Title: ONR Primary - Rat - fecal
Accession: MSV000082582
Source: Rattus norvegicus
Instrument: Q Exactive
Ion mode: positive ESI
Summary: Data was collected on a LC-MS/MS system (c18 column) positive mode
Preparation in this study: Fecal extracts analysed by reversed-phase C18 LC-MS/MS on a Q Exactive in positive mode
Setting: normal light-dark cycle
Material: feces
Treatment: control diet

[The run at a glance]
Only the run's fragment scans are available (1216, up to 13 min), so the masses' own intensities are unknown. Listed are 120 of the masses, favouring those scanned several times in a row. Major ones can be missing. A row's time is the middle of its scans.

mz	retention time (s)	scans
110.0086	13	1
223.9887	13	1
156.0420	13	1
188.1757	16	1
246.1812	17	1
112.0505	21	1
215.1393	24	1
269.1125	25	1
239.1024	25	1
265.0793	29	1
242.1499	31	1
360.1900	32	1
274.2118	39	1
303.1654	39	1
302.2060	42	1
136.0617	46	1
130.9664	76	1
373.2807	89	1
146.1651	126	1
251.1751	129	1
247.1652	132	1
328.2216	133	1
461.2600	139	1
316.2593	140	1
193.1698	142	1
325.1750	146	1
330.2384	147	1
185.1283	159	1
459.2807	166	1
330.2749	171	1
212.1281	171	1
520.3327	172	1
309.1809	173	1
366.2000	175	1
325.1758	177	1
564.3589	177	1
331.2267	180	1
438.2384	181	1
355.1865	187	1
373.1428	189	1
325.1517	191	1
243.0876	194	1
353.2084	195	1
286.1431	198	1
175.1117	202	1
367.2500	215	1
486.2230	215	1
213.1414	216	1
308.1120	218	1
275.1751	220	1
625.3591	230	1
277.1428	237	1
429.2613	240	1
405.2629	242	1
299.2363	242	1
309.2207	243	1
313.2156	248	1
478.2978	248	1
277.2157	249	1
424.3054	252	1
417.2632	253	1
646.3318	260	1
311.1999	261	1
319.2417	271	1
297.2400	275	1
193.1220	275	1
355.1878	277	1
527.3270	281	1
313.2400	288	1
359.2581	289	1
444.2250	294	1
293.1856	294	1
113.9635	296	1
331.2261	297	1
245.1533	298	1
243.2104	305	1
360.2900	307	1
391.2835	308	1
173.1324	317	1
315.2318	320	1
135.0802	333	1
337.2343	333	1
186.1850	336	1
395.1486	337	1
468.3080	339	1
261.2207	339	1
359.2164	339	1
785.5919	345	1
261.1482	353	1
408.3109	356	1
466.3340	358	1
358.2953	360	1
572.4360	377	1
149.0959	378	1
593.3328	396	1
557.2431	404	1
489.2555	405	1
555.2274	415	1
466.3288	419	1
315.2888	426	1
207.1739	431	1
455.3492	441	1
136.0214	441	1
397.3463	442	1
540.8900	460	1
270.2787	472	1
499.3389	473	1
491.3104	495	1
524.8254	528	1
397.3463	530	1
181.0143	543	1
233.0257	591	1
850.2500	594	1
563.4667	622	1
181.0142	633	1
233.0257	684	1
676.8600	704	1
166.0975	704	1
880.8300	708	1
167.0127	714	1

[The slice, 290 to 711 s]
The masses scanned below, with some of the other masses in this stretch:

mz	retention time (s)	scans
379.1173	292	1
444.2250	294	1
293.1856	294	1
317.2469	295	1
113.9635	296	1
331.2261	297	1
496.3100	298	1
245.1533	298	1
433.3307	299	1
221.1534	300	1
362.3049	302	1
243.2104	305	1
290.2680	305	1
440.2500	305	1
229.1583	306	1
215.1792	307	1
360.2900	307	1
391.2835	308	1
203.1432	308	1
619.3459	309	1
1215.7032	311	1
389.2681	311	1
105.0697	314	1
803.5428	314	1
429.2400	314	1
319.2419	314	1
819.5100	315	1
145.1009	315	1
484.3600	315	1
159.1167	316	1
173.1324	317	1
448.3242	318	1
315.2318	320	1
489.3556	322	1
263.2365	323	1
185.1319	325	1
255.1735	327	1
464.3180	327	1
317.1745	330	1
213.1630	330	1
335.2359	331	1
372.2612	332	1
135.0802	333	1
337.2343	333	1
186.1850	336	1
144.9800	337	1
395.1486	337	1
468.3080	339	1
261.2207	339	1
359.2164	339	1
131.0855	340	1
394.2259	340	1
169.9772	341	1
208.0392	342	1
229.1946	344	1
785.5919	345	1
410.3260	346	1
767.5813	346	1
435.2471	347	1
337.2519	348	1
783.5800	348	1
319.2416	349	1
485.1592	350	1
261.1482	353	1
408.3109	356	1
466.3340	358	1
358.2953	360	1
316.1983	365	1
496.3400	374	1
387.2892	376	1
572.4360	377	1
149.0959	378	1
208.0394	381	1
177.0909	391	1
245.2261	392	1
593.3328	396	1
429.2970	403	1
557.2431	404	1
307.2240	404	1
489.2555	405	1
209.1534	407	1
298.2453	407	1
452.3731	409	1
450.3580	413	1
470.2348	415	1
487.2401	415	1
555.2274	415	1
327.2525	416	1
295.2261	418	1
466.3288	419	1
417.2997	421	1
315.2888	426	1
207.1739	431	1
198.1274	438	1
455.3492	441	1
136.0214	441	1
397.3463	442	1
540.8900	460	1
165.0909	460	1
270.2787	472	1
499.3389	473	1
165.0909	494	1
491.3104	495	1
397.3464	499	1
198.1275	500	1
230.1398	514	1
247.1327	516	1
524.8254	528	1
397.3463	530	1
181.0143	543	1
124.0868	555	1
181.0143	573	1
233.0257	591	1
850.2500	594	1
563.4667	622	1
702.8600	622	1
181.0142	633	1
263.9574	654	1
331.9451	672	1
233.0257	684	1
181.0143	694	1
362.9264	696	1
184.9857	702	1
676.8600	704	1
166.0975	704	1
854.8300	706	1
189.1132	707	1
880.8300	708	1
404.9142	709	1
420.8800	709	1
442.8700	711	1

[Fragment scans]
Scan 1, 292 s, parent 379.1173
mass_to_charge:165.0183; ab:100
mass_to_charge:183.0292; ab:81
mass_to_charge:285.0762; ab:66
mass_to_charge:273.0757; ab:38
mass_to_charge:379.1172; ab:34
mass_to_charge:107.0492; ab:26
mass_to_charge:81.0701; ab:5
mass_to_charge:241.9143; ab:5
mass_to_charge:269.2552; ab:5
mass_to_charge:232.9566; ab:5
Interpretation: Ion formula C22H19O6+; adduct and structure open. (p = 1.00).
Annotated peaks: 81.0701 C6H9+; 107.0492 C7H7O+; 165.0183 C8H5O4+; 183.0292 C8H7O5+ (C14H12O lost); 273.0757 C15H13O5+ (C7H6O lost); 285.0762 C16H13O5+ (C6H6O lost); 379.1172 precursor

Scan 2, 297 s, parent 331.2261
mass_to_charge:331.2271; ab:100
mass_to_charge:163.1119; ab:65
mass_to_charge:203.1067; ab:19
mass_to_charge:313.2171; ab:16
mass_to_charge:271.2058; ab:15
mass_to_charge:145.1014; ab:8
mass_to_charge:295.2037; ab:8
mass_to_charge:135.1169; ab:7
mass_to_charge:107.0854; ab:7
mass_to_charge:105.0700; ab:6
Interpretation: Ion formula C21H31O3+; adduct and structure open. (p = 1.00).
Annotated peaks: 105.0700 C8H9+; 107.0854 C8H11+; 135.1169 C10H15+ (C11H16O3 lost); 145.1014 C11H13+ (C10H18O3 lost); 163.1119 C11H15O+ (C10H16O2 lost); 203.1067 C13H15O2+ (C8H16O lost); 271.2058 C19H27O+ (C2H4O2 lost); 313.2171 C21H29O2+ (H2O lost); 331.2271 precursor

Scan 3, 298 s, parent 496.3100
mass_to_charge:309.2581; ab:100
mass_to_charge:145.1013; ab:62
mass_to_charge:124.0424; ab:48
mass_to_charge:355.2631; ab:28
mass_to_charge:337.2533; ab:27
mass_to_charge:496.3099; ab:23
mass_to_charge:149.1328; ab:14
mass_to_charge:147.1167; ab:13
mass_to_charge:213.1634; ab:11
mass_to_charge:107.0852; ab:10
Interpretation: By mass alone: 149.1328 C11H17+, 147.1167 C11H15+, 145.1013 C11H13+, 107.0852 C8H11+.

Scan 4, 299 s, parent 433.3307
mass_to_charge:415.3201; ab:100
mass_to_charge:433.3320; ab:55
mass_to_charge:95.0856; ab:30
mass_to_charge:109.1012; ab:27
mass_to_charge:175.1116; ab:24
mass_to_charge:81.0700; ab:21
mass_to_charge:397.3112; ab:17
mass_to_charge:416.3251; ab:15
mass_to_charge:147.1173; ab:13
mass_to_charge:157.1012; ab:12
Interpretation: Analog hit: 7-Oxocholesterol | CC(C)CCCC(C)C1CCC2C3C(=O)C=C4CC(O)CCC4(C)C3CCC12C | [M+H]+ | delta +31.9898 | +O2. Ion C27H45O4+, neutral C27H44O4. Most simply two more oxygens, position undetermined. The scaffold is a hypothesis.
Annotated peaks: 81.0700 C6H9+; 95.0856 C7H11+; 109.1012 C8H13+; 147.1173 C11H15+; 157.1012 C12H13+; 175.1116 C12H15O+; 397.3112 C27H41O2+ (2 H2O lost); 415.3201 C27H43O3+ (H2O lost); 433.3320 precursor

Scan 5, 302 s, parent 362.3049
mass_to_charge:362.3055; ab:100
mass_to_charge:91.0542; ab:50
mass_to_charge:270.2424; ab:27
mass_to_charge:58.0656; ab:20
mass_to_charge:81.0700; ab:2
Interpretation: Ion formula C23H40NO2+; adduct and structure open. (p = 1.00).
Annotated peaks: 58.0656 C3H8N+; 91.0542 C7H7+; 270.2424 C16H32NO2+ (C7H8 lost); 362.3055 precursor

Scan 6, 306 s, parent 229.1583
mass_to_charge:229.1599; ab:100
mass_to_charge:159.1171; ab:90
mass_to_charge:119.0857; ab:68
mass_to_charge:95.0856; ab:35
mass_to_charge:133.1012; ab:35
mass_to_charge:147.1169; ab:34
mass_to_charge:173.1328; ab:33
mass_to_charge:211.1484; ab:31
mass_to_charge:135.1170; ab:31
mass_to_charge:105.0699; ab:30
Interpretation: Ion formula C16H21O+; adduct and structure open. (p = 0.99).
Annotated peaks: 95.0856 C7H11+ (C9H10O lost); 105.0699 C8H9+ (C8H12O lost); 119.0857 C9H11+ (C7H10O lost); 133.1012 C10H13+ (C6H8O lost); 135.1170 C10H15+ (C6H6O lost); 147.1169 C11H15+ (C5H6O lost); 159.1171 C12H15+ (C4H6O lost); 173.1328 C13H17+ (C3H4O lost); 211.1484 C16H19+ (H2O lost); 229.1599 precursor

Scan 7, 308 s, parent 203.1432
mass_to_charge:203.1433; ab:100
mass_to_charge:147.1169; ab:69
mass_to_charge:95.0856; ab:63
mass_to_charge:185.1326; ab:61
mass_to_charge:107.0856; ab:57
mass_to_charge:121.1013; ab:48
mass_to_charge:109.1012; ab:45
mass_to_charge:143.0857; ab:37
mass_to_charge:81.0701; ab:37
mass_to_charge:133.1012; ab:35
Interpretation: Ion formula C14H19O+; adduct and structure open. (p = 1.00).
Annotated peaks: 81.0701 C6H9+ (C8H10O lost); 95.0856 C7H11+ (C7H8O lost); 107.0856 C8H11+ (C6H8O lost); 109.1012 C8H13+ (C6H6O lost); 121.1013 C9H13+ (C5H6O lost); 133.1012 C10H13+ (C4H6O lost); 143.0857 C11H11+ (C3H8O lost); 147.1169 C11H15+ (C3H4O lost); 185.1326 C14H17+ (H2O lost); 203.1433 precursor

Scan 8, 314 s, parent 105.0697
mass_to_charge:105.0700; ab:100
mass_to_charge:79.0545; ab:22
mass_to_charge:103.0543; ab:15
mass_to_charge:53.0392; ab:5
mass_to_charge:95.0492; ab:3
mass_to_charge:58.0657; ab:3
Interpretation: Ion formula C8H9+; adduct and structure open. (p = 1.00).
Annotated peaks: 53.0392 C4H5+ (C4H4 lost); 79.0545 C6H7+ (C2H2 lost); 105.0700 precursor

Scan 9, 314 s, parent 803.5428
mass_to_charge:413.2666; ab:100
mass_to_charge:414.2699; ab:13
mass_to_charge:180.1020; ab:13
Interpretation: Ion formula C48H76NaO8+; adduct and structure open. (p = 0.96).
Annotated peaks: 413.2666 C24H38NaO4+

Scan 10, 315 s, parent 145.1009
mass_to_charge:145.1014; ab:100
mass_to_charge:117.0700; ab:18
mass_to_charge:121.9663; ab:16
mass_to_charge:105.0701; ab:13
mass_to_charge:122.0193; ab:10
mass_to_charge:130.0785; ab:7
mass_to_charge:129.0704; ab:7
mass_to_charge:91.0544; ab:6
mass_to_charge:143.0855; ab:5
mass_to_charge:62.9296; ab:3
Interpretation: Ion formula C11H13+; adduct and structure open. (p = 1.00).
Annotated peaks: 91.0544 C7H7+ (C4H6 lost); 105.0701 C8H9+ (C3H4 lost); 117.0700 C9H9+ (C2H4 lost); 129.0704 C10H9+ (CH4 lost); 130.0785 C10H10+•; 145.1014 precursor

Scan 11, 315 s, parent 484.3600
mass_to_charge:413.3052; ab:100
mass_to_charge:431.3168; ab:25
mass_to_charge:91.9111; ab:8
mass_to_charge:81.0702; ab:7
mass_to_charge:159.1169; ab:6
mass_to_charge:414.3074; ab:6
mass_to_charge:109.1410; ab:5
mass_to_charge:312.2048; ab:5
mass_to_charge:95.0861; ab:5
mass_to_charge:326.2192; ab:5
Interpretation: Likely formula C27H46O6 ([M+NH4]+, ion C27H50NO6+). (p = 0.90).
Annotated peaks: 81.0702 C6H9+; 95.0861 C7H11+; 159.1169 C12H15+; 413.3052 C27H41O3+; 431.3168 C27H43O4+ (2 H2O + NH3 lost)
Possible structures for C27H46O6 [M+NH4]+ (probability): CC(CCC(O)C(C)C(=O)O)C1CCC2C3C(O)CC4CC(O)CCC4(C)C3CC(O)C12C: 0.24; CC(CCCC(CO)C(=O)O)C1CCC2C3C(O)CC4CC(O)CCC4(C)C3CC(O)C12C: 0.13; CC(CC(O)CC(C)C1CCC2C3C(O)CC4CC(O)CCC4(C)C3CC(O)C12C)C(=O)O: 0.04; CC(CCCC(C)C1CCC2C3C(O)CC4CC(O)C(O)CC4(C)C3CC(O)C12C)C(=O)O: 0.03; other: 0.56

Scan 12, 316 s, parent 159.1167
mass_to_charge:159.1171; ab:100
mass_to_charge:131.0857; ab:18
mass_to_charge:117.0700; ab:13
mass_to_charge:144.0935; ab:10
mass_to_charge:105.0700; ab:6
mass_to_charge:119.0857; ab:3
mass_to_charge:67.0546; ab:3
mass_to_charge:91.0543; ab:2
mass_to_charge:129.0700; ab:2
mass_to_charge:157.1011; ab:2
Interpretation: Ion formula C12H15+; adduct and structure open. (p = 1.00).
Annotated peaks: 67.0546 C5H7+ (C7H8 lost); 91.0543 C7H7+ (C5H8 lost); 105.0700 C8H9+ (C4H6 lost); 117.0700 C9H9+ (C3H6 lost); 119.0857 C9H11+ (C3H4 lost); 129.0700 C10H9+ (C2H6 lost); 131.0857 C10H11+ (C2H4 lost); 144.0935 C11H12+•; 159.1171 precursor

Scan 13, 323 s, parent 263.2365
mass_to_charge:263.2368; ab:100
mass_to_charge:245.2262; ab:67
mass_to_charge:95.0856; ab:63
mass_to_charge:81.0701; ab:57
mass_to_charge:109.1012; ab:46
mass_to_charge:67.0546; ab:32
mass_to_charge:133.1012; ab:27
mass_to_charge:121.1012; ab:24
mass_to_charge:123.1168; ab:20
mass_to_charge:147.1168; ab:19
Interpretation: Ion formula C18H31O+; adduct and structure open. (p = 1.00).
Annotated peaks: 67.0546 C5H7+ (C13H24O lost); 81.0701 C6H9+ (C12H22O lost); 95.0856 C7H11+ (C11H20O lost); 109.1012 C8H13+ (C10H18O lost); 121.1012 C9H13+ (C9H18O lost); 123.1168 C9H15+ (C9H16O lost); 133.1012 C10H13+ (C8H18O lost); 147.1168 C11H15+ (C7H16O lost); 245.2262 C18H29+ (H2O lost); 263.2368 precursor

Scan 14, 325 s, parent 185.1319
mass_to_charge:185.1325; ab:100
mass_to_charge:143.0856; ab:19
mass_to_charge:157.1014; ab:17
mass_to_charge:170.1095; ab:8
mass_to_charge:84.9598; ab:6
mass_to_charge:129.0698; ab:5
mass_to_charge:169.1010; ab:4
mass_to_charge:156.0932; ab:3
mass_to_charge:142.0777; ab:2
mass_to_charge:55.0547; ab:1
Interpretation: Ion formula C14H17+; adduct and structure open. (p = 1.00).
Annotated peaks: 55.0547 C4H7+ (C10H10 lost); 129.0698 C10H9+ (C4H8 lost); 142.0777 C11H10+•; 143.0856 C11H11+ (C3H6 lost); 156.0932 C12H12+•; 157.1014 C12H13+ (C2H4 lost); 169.1010 C13H13+ (CH4 lost); 170.1095 C13H14+•; 185.1325 precursor

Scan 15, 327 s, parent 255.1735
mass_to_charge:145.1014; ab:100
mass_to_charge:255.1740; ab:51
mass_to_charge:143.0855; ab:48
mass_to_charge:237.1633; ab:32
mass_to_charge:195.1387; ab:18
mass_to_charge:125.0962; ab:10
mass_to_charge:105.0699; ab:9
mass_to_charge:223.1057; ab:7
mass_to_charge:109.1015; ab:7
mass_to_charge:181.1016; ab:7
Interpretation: Tentative composition C18H23O+. (p = 0.50).
Annotated peaks: 105.0699 C8H9+ (C10H14O lost); 109.1015 C8H13+ (C10H10O lost); 125.0962 C8H13O+ (C10H10 lost); 143.0855 C11H11+ (C7H12O lost); 145.1014 C11H13+ (C7H10O lost); 181.1016 C14H13+ (C4H10O lost); 237.1633 C18H21+ (H2O lost); 255.1740 precursor

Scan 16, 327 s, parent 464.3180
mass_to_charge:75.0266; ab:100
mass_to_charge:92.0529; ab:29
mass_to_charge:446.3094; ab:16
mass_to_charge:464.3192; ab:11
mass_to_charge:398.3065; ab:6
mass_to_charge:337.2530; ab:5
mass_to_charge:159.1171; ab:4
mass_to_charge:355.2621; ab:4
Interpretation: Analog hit: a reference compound | CSCCNC1CCC2(C)C(C1)CC(O)C1C2CC(O)C2(C)C(C(C)CCC(=O)O)CCC12 | [M+H]+ | delta -18.0106 | -H2O. Ion formula C27H46NO3S+. Likely change: water lost: an anhydro form, or an in-source dehydration ion of the same compound. The scaffold is a hypothesis.
Annotated peaks: 75.0266 C3H7S+; 92.0529 C3H10NS+; 159.1171 C12H15+; 337.2530 C24H33O+; 355.2621 C24H35O2+; 446.3094 C27H44NO2S+ (H2O lost); 464.3192 precursor

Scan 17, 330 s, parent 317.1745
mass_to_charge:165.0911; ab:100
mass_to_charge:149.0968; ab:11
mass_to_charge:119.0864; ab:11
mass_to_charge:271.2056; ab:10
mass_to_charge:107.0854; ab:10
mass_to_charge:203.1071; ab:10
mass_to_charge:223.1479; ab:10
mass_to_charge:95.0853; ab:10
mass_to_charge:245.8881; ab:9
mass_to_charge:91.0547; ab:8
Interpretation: Ion formula C19H25O4+; adduct and structure open. (p = 0.99).
Annotated peaks: 91.0547 C7H7+; 95.0853 C7H11+; 107.0854 C8H11+; 119.0864 C9H11+ (C10H14O4 lost); 149.0968 C10H13O+ (C9H12O3 lost); 165.0911 C10H13O2+ (C9H12O2 lost); 203.1071 C13H15O2+ (C6H10O2 lost); 223.1479 C17H19+ (C2H6O4 lost)

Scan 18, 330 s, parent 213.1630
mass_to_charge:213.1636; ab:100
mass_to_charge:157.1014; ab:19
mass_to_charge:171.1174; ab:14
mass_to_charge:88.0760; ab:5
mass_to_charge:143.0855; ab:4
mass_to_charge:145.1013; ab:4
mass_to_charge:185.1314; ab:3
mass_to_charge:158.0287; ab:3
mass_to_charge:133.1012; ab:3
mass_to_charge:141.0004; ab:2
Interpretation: Ion formula C16H21+; adduct and structure open. (p = 1.00).
Annotated peaks: 133.1012 C10H13+ (C6H8 lost); 143.0855 C11H11+ (C5H10 lost); 145.1013 C11H13+ (C5H8 lost); 157.1014 C12H13+ (C4H8 lost); 171.1174 C13H15+ (C3H6 lost); 213.1636 precursor
Possible structures for C16H22O [M+H-H2O]+ (probability): 1,4a-dimethyl-2,3,4,9,10,10a-hexahydrophenanthren-1-ol, CC1(O)CCCC2(C)c3ccccc3CCC12: 0.13; 1,1,4a-trimethyl-3,4,9,9a-tetrahydro-2H-fluoren-9-ol, CC1(C)CCCC2(C)c3ccccc3C(O)C12: 0.07; 2,4a-dimethyl-1,3,4,9,10,10a-hexahydrophenanthren-2-ol, CC1(O)CCC2(C)c3ccccc3CCC2C1: 0.05; other: 0.75

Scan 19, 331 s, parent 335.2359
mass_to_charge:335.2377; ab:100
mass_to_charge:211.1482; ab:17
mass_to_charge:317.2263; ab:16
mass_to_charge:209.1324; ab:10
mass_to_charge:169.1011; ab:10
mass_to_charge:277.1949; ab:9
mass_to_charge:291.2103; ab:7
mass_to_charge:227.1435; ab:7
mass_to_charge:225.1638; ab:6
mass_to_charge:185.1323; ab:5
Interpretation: Ion formula C24H31O+; adduct and structure open. (p = 0.92).
Annotated peaks: 169.1011 C13H13+ (C11H18O lost); 185.1323 C14H17+ (C10H14O lost); 209.1324 C16H17+ (C8H14O lost); 211.1482 C16H19+ (C8H12O lost); 225.1638 C17H21+ (C7H10O lost); 227.1435 C16H19O+ (C8H12 lost); 277.1949 C21H25+ (C3H6O lost); 291.2103 C22H27+ (C2H4O lost); 317.2263 C24H29+ (H2O lost); 335.2377 precursor

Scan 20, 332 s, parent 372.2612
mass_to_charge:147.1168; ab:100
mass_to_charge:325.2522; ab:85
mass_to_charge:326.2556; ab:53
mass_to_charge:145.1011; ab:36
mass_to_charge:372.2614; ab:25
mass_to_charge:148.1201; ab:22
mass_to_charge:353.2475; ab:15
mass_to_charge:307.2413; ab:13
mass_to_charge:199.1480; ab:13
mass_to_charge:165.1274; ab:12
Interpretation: Neutral losses: CH2O2 to 326.2556. By mass alone: 165.1274 C11H17O+, 147.1168 C11H15+, 145.1011 C11H13+.

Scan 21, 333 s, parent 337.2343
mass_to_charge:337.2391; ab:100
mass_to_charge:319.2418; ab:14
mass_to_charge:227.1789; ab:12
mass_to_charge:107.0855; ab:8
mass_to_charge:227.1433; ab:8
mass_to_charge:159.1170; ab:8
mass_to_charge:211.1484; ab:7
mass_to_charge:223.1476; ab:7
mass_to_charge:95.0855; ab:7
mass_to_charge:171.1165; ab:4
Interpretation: By mass alone: 107.0855 C8H11+, 95.0855 C7H11+.

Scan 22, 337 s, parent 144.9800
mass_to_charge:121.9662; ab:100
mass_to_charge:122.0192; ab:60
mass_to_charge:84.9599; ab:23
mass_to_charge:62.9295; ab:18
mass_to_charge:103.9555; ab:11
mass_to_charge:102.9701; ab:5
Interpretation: Reads as inorganic or metal-containing ion. (p = 0.80)

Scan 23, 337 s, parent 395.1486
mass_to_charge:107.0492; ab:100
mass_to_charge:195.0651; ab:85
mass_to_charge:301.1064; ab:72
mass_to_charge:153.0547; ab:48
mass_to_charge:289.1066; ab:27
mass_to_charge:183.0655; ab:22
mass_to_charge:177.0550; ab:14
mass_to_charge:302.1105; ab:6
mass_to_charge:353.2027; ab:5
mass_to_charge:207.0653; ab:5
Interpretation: Tentatively COc1cc(O)c(Cc2ccccc2O)c(O)c1C(=O)CCc1ccc(O)cc1 (C23H22O6, [M+H]+). (p = 0.59).
Annotated peaks: 107.0492 C7H7O+; 153.0547 C8H9O3+; 177.0550 C10H9O3+; 183.0655 C9H11O4+; 195.0651 C10H11O4+; 207.0653 C11H11O4+ (C12H12O2 lost); 289.1066 C16H17O5+ (C7H6O lost); 301.1064 C17H17O5+ (C6H6O lost)
Possible structures for C23H22O6 [M+H]+ (probability): COc1cc(O)c(Cc2ccccc2O)c(O)c1C(=O)CCc1ccc(O)cc1: 0.59; other: 0.41

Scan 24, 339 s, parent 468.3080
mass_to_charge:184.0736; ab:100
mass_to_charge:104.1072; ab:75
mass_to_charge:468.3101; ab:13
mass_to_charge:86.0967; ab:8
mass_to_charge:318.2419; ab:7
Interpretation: Ion formula C22H47NO7P+; adduct and structure open. (p = 1.00).
Annotated peaks: 86.0967 C5H12N+; 104.1072 C5H14NO+; 184.0736 C5H15NO4P+; 318.2419 C20H32NO2+; 468.3101 precursor

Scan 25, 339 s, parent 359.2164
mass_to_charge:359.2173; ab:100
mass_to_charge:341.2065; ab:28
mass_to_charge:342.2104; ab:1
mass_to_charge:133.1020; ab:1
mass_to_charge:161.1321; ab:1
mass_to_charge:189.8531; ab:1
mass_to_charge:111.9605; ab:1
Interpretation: Tentative composition C17H31N2O6+. This scan alone may not settle the call. (p = 0.72).
Annotated peaks: 341.2065 C17H29N2O5+ (H2O lost); 359.2173 precursor
Possible structures for C17H30N2O6 [M+H]+ (probability): CC1NC(CNC(=O)CC2(CC(=O)O)CCCCC2)C(O)C(O)C1O: 0.17; CCC12CN3CC(CC)(CN(C1)C3C(O)C(O)C(O)C(O)CO)C2=O: 0.04; COC(C(=O)NC1CCCNC1=O)C(O)C(O)C(O)C=CC(C)(C)C: 0.03; other: 0.76

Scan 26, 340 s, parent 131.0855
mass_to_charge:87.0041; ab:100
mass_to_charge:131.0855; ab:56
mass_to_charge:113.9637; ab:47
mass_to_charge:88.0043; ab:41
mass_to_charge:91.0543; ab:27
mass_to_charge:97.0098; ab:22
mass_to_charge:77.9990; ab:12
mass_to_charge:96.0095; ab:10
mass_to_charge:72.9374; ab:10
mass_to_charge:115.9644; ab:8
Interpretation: Tentative composition C10H11+. Some main peaks are unassigned, so the spectrum may be mixed.

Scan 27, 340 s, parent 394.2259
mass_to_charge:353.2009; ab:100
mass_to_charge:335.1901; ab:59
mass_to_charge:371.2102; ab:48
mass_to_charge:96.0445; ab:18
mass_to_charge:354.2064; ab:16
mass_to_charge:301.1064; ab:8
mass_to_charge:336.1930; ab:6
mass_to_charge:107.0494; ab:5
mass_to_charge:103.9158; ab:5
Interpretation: By mass alone: 107.0494 C7H7O+, 96.0445 C5H6NO+.

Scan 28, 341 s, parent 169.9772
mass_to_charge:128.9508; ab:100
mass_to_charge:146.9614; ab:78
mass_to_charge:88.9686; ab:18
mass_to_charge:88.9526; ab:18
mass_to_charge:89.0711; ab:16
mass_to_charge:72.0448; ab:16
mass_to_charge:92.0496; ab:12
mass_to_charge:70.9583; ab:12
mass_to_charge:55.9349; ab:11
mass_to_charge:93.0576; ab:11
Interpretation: Reads as inorganic or metal-containing ion. (p = 0.80)

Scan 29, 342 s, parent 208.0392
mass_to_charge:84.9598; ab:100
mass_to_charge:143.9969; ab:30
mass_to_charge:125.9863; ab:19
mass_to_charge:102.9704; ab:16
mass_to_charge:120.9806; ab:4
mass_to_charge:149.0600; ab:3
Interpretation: Reads as calcium adduct ion (CaC7H10N3O2+). (p = 0.80)

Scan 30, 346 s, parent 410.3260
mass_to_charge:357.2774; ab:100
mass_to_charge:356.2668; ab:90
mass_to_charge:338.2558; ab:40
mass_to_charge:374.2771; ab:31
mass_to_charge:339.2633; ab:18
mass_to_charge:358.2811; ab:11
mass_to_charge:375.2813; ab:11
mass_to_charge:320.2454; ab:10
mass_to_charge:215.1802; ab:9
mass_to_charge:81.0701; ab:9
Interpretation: Likely Deoxycholic acid, CC(CCC(=O)O)C1CCC2C3CCC4CC(O)CCC4(C)C3CC(O)C12C or a close isomer (C24H40O4, [M+NH4]+). Some main peaks are unassigned, so the spectrum may be mixed.

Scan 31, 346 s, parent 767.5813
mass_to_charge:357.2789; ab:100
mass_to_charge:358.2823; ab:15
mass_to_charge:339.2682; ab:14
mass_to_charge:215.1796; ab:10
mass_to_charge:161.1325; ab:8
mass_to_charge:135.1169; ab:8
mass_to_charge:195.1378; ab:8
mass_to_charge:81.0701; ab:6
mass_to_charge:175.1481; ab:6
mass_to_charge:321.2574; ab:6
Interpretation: Tentatively CC(CCC(=O)OC1CCC2(C)C(CCC3C2CC(O)C2(C)C(C(C)CCC(=O)O)CCC32)C1)C1CCC2C3CCC4CC(O)CCC4(C)C3CC(O)C12C or a related isomer (C48H78O7, [M+H]+). (p = 0.51).
Annotated peaks: 81.0701 C6H9+; 135.1169 C10H15+; 161.1325 C12H17+; 175.1481 C13H19+; 195.1378 C12H19O2+; 215.1796 C16H23+; 321.2574 C24H33+; 339.2682 C24H35O+; 357.2789 C24H37O2+

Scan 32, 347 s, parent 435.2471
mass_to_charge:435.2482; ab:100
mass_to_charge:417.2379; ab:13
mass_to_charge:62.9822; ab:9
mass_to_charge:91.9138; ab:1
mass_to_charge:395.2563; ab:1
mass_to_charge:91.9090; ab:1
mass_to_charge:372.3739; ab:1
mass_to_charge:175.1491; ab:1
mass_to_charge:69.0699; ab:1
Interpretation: Neutral losses: H2O to 417.2379. By mass alone: 69.0699 C5H9+.

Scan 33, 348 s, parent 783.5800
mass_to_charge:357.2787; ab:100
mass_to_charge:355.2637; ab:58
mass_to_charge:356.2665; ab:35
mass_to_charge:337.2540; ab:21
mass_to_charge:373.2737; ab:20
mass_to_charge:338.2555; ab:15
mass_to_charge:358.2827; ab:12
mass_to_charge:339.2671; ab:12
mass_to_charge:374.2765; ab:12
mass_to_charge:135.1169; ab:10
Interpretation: Tentatively CC(CCC(=O)O)C1CCC2C3C(O)CC4CC(OC(=O)CCC(C)C5CCC6C7C(O)CC8CC(O)CCC8(C)C7CC(O)C56C)CCC4(C)C3CCC12C or a related isomer (C48H78O8, [M+H]+). (p = 0.51).
Annotated peaks: 135.1169 C10H15+; 337.2540 C24H33O+; 339.2671 C24H35O+; 355.2637 C24H35O2+; 357.2787 C24H37O2+; 373.2737 C24H37O3+
Possible structures for C48H78O8 [M+H]+ (probability): CC(CCC(=O)O)C1CCC2C3C(O)CC4CC(OC(=O)CCC(C)C5CCC6C7C(O)CC8CC(O)CCC8(C)C7CC(O)C56C)CCC4(C)C3CCC12C: 0.38; CC(CCC(=O)OC1CCC2(C)C(C1)CC(O)C1C2CC(O)C2(C)C(C(C)CCC(=O)O)CCC12)C1CCC2C3CCC4CC(O)CCC4(C)C3CC(O)C12C: 0.10; CC(CCC(=O)OC1CCC2(C)C(C1)CC(O)C1C2CC(O)C2(C)C(C(C)CCC(=O)O)CCC12)C1CCC2C3C(O)CC4CC(O)CCC4(C)C3CCC12C: 0.07; other: 0.45

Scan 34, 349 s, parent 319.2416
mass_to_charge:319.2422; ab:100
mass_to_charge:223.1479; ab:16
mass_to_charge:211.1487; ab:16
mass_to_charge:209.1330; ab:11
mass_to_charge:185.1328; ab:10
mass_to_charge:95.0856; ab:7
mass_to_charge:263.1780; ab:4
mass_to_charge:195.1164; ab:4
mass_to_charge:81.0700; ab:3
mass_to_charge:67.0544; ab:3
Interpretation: Ion formula C24H31+; adduct and structure open. (p = 0.94).
Annotated peaks: 67.0544 C5H7+; 81.0700 C6H9+; 95.0856 C7H11+; 185.1328 C14H17+ (C10H14 lost); 195.1164 C15H15+ (C9H16 lost); 209.1330 C16H17+ (C8H14 lost); 211.1487 C16H19+ (C8H12 lost); 223.1479 C17H19+ (C7H12 lost); 319.2422 precursor

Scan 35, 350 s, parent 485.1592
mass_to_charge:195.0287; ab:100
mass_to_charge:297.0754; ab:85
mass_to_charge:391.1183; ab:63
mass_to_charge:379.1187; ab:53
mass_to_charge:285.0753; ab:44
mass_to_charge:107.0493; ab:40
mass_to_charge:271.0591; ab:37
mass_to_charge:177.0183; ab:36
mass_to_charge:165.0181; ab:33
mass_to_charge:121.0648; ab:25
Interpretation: Likely formula C29H24O7 ([M+H]+, ion C29H25O7+). (p = 1.00).
Annotated peaks: 107.0493 C7H7O+; 121.0648 C8H9O+; 165.0181 C8H5O4+; 177.0183 C9H5O4+; 195.0287 C9H7O5+; 271.0591 C15H11O5+; 285.0753 C16H13O5+; 297.0754 C17H13O5+ (C12H12O2 lost); 379.1187 C22H19O6+ (C7H6O lost); 391.1183 C23H19O6+ (C6H6O lost)

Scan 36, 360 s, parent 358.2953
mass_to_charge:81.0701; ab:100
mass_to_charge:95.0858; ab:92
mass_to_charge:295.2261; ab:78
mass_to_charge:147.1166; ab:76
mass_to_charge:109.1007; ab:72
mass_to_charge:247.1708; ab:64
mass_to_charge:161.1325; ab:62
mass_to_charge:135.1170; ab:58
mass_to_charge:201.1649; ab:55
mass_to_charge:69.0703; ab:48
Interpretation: Tentative composition C20H40NO4+. (p = 0.87).
Annotated peaks: 69.0703 C5H9+; 81.0701 C6H9+; 95.0858 C7H11+; 109.1007 C8H13+; 135.1170 C10H15+; 147.1166 C11H15+; 161.1325 C12H17+; 295.2261 C18H31O3+

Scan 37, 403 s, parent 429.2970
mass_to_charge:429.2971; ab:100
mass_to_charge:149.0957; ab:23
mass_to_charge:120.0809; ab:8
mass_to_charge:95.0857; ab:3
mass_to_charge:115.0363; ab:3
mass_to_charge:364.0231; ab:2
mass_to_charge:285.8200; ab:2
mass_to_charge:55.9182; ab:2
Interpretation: By mass alone: 120.0809 C8H10N+, 95.0857 C7H11+. Commonly read as 120.0809 (phenylalanine immonium), though other structures fit.

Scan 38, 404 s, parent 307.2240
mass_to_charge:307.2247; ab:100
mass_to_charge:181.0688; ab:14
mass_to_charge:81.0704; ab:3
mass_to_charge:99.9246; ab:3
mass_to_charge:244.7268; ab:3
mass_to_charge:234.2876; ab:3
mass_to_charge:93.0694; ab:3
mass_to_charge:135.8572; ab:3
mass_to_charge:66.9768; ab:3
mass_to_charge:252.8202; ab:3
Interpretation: By mass alone: 93.0694 C7H9+, 81.0704 C6H9+.

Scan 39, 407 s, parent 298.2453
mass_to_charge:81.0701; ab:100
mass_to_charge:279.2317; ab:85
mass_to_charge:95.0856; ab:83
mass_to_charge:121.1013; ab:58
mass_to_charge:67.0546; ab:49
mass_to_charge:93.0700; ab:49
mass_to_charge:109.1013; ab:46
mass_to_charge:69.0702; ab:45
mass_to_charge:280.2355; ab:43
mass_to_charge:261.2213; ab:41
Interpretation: Ion formula C18H33O3+; adduct and structure open. The selected precursor is its M+1 isotope peak. (p = 0.98)

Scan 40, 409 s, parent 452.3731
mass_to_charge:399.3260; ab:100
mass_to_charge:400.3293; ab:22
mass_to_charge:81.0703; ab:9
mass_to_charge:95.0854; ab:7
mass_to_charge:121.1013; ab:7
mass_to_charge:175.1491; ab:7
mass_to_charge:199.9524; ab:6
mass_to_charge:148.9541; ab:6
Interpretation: Likely formula C27H46O4 ([M+NH4]+, ion C27H50NO4+). (p = 0.71). Class: Steroids and steroid derivatives.
Annotated peaks: 81.0703 C6H9+; 95.0854 C7H11+; 121.1013 C9H13+; 175.1491 C13H19+; 399.3260 C27H43O2+ (2 H2O + NH3 lost)
Possible structures for C27H46O4 [M+NH4]+ (probability): 3beta,12alpha-Dihydroxy-5beta-cholestan-26-oic acid, CC(CCCC(C)C1CCC2C3CCC4CC(O)CCC4(C)C3CC(O)C12C)C(=O)O: 0.13; 3beta,7beta-Dihydroxy-5beta-cholestan-26-oic acid, CC(CCCC(C)C1CCC2C3C(O)CC4CC(O)CCC4(C)C3CCC12C)C(=O)O: 0.11; other: 0.76

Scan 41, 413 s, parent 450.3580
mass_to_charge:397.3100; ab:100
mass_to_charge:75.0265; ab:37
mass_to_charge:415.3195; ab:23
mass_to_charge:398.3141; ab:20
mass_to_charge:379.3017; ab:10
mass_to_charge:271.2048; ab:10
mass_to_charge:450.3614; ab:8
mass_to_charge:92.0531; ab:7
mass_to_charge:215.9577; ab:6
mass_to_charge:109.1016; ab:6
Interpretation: Likely formula C27H44O4 ([M+NH4]+, ion C27H48NO4+). This scan alone may not settle the call. (p = 0.80).
Annotated peaks: 109.1016 C8H13+; 397.3100 C27H41O2+ (2 H2O + NH3 lost); 415.3195 C27H43O3+ (H2O + NH3 lost); 450.3614 precursor
Possible structures for C27H44O4 [M+NH4]+ (probability): 3beta,7alpha-Dihydroxy-5-cholestenoate, CC(CCCC(C)C1CCC2C3C(O)C=C4CC(O)CCC4(C)C3CCC12C)C(=O)O: 0.14; other: 0.86

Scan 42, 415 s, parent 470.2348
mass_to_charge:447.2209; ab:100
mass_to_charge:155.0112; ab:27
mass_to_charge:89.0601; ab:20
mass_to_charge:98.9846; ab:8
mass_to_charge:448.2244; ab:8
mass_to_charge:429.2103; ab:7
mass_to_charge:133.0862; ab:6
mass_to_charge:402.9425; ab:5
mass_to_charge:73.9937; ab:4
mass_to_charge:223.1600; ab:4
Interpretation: By mass alone: 133.0862 C6H13O3+, 89.0601 C4H9O2+. Commonly read as 89.0601 (polyethylene glycol unit), though other structures fit.

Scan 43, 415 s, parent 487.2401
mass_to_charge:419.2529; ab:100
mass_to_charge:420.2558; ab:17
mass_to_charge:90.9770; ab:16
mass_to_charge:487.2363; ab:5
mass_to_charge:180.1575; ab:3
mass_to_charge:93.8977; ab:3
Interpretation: Tentative formulas, best first: C30H35N2O2S+ 0.10.

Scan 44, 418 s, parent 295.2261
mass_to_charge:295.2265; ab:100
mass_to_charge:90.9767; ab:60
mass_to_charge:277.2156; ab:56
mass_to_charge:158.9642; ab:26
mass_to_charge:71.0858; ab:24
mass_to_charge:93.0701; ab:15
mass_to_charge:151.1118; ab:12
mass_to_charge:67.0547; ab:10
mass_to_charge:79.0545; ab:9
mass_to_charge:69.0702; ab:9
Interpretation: Likely formula C18H30O3 ([M+H]+, ion C18H31O3+). (p = 0.76).
Annotated peaks: 67.0547 C5H7+; 69.0702 C5H9+; 71.0858 C5H11+; 79.0545 C6H7+; 93.0701 C7H9+; 151.1118 C10H15O+ (C8H16O2 lost); 277.2156 C18H29O2+ (H2O lost); 295.2265 precursor

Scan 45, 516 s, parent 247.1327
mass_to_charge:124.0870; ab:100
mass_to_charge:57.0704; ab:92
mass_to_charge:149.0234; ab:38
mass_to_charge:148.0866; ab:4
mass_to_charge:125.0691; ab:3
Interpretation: Tentative composition C15H19O3+. (p = 0.74).
Annotated peaks: 57.0704 C4H9+ (C11H10O3 lost); 149.0234 C8H5O3+ (C7H14 lost)

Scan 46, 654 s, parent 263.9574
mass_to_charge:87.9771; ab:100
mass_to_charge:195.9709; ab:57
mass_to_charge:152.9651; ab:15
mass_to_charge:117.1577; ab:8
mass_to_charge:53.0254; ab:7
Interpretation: Reads as inorganic or metal-containing ion. (p = 0.80)

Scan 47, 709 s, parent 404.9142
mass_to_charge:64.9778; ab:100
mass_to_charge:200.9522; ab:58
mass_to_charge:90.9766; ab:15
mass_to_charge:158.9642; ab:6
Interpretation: Reads as inorganic or metal-containing ion. (p = 0.80)

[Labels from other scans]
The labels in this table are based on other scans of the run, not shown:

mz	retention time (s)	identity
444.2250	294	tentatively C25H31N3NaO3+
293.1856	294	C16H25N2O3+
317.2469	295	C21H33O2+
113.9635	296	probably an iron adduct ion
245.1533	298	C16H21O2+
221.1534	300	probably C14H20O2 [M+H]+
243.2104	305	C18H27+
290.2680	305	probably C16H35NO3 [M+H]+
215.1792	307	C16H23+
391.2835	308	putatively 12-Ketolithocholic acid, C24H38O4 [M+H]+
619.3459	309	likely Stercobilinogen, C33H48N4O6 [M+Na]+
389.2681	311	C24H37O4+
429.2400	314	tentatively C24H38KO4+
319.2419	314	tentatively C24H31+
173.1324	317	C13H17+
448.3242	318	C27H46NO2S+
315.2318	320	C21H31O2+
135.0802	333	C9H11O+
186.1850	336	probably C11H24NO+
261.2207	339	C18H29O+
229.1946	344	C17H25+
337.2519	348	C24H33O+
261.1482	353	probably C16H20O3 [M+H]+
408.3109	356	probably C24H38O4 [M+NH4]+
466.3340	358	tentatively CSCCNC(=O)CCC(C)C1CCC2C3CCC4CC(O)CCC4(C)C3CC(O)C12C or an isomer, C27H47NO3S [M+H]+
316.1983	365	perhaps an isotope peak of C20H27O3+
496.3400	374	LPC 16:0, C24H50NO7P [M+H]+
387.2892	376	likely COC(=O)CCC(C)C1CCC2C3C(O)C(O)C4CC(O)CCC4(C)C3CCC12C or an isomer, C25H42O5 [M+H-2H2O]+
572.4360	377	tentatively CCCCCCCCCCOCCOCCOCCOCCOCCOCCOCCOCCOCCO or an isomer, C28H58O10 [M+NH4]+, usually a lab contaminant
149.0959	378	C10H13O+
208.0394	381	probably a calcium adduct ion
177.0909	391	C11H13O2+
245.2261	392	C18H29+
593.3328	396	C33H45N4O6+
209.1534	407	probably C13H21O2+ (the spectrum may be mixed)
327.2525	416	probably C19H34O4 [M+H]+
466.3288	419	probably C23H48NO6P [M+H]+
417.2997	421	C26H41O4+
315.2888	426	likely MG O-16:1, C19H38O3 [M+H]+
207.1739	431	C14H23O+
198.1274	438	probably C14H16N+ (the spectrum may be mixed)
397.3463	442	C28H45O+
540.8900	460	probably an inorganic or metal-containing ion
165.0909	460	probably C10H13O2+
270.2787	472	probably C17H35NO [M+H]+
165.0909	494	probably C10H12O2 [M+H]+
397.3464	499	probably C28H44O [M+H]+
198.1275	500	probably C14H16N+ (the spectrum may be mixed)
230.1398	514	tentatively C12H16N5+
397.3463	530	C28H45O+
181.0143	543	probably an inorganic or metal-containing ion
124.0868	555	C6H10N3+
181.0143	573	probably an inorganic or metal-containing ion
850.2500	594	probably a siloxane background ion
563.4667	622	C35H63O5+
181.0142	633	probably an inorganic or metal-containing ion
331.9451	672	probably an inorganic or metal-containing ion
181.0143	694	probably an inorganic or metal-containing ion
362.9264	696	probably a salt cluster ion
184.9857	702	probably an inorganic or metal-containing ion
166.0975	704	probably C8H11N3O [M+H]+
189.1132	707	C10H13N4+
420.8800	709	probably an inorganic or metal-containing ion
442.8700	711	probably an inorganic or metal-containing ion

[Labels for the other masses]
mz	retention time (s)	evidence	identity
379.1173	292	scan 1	C22H19O6+
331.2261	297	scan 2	C21H31O3+
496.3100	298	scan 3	unlabelled
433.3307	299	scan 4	probably C27H44O4 [M+H]+
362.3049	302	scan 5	C23H40NO2+
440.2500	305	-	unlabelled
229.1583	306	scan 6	C16H21O+
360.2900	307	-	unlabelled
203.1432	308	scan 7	C14H19O+
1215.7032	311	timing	probably [2M+Na]+ of the molecule that gives 619.3459 (likely Stercobilinogen)
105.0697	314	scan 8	C8H9+
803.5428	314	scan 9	C48H76NaO8+
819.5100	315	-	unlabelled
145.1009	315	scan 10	C11H13+
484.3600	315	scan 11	probably C27H46O6 [M+NH4]+
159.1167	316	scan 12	C12H15+
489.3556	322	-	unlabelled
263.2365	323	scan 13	C18H31O+
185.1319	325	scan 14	C14H17+
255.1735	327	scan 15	tentatively C18H23O+
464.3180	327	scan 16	C27H46NO3S+
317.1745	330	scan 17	C19H25O4+
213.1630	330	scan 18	C16H21+
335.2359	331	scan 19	C24H31O+
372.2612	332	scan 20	unlabelled
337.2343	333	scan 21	unlabelled
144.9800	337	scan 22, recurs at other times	probably an inorganic or metal-containing ion (perhaps background, or a peak's tail)
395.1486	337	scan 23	tentatively COc1cc(O)c(Cc2ccccc2O)c(O)c1C(=O)CCc1ccc(O)cc1, C23H22O6 [M+H]+
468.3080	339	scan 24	C22H47NO7P+
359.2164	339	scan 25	tentatively C17H31N2O6+
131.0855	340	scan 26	tentatively C10H11+ (the spectrum may be mixed)
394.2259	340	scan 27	unlabelled
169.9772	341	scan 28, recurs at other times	probably an inorganic or metal-containing ion (perhaps background, or a peak's tail)
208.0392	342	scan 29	probably a calcium adduct ion
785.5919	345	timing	probably [2M+H]+ of the molecule that gives 410.3260 (likely Deoxycholic acid or an isomer)
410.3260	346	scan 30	likely Deoxycholic acid or an isomer, C24H40O4 [M+NH4]+ (the spectrum may be mixed)
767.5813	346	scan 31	tentatively CC(CCC(=O)OC1CCC2(C)C(CCC3C2CC(O)C2(C)C(C(C)CCC(=O)O)CCC32)C1)C1CCC2C3CCC4CC(O)CCC4(C)C3CC(O)C12C or an isomer, C48H78O7 [M+H]+
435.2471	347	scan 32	unlabelled
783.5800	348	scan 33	tentatively CC(CCC(=O)O)C1CCC2C3C(O)CC4CC(OC(=O)CCC(C)C5CCC6C7C(O)CC8CC(O)CCC8(C)C7CC(O)C56C)CCC4(C)C3CCC12C or an isomer, C48H78O8 [M+H]+
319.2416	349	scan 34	C24H31+
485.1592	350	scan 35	probably C29H24O7 [M+H]+
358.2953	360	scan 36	tentatively C20H40NO4+
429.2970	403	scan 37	unlabelled
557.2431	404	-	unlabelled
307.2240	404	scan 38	unlabelled
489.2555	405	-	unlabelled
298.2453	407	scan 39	perhaps an isotope peak of C18H33O3+
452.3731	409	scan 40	probably C27H46O4 [M+NH4]+
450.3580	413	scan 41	probably C27H44O4 [M+NH4]+
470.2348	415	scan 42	unlabelled
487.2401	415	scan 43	unlabelled
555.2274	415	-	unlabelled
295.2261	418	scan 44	probably C18H30O3 [M+H]+
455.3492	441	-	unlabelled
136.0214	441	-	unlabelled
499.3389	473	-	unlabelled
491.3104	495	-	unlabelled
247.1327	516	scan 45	tentatively C15H19O3+
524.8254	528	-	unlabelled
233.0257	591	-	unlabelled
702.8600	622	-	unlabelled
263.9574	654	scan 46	probably an inorganic or metal-containing ion
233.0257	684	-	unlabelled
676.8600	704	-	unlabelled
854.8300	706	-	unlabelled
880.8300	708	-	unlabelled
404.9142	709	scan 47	probably an inorganic or metal-containing ion

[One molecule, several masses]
- At 309 s, 2 masses probably come from one molecule, likely Stercobilinogen (C33H48N4O6): 619.3459 [M+Na]+ and 1215.7032 [2M+Na]+.
- At 346 s, 2 masses probably come from one molecule, likely Deoxycholic acid or an isomer (C24H40O4): 410.3260 [M+NH4]+ and 785.5919 [2M+H]+.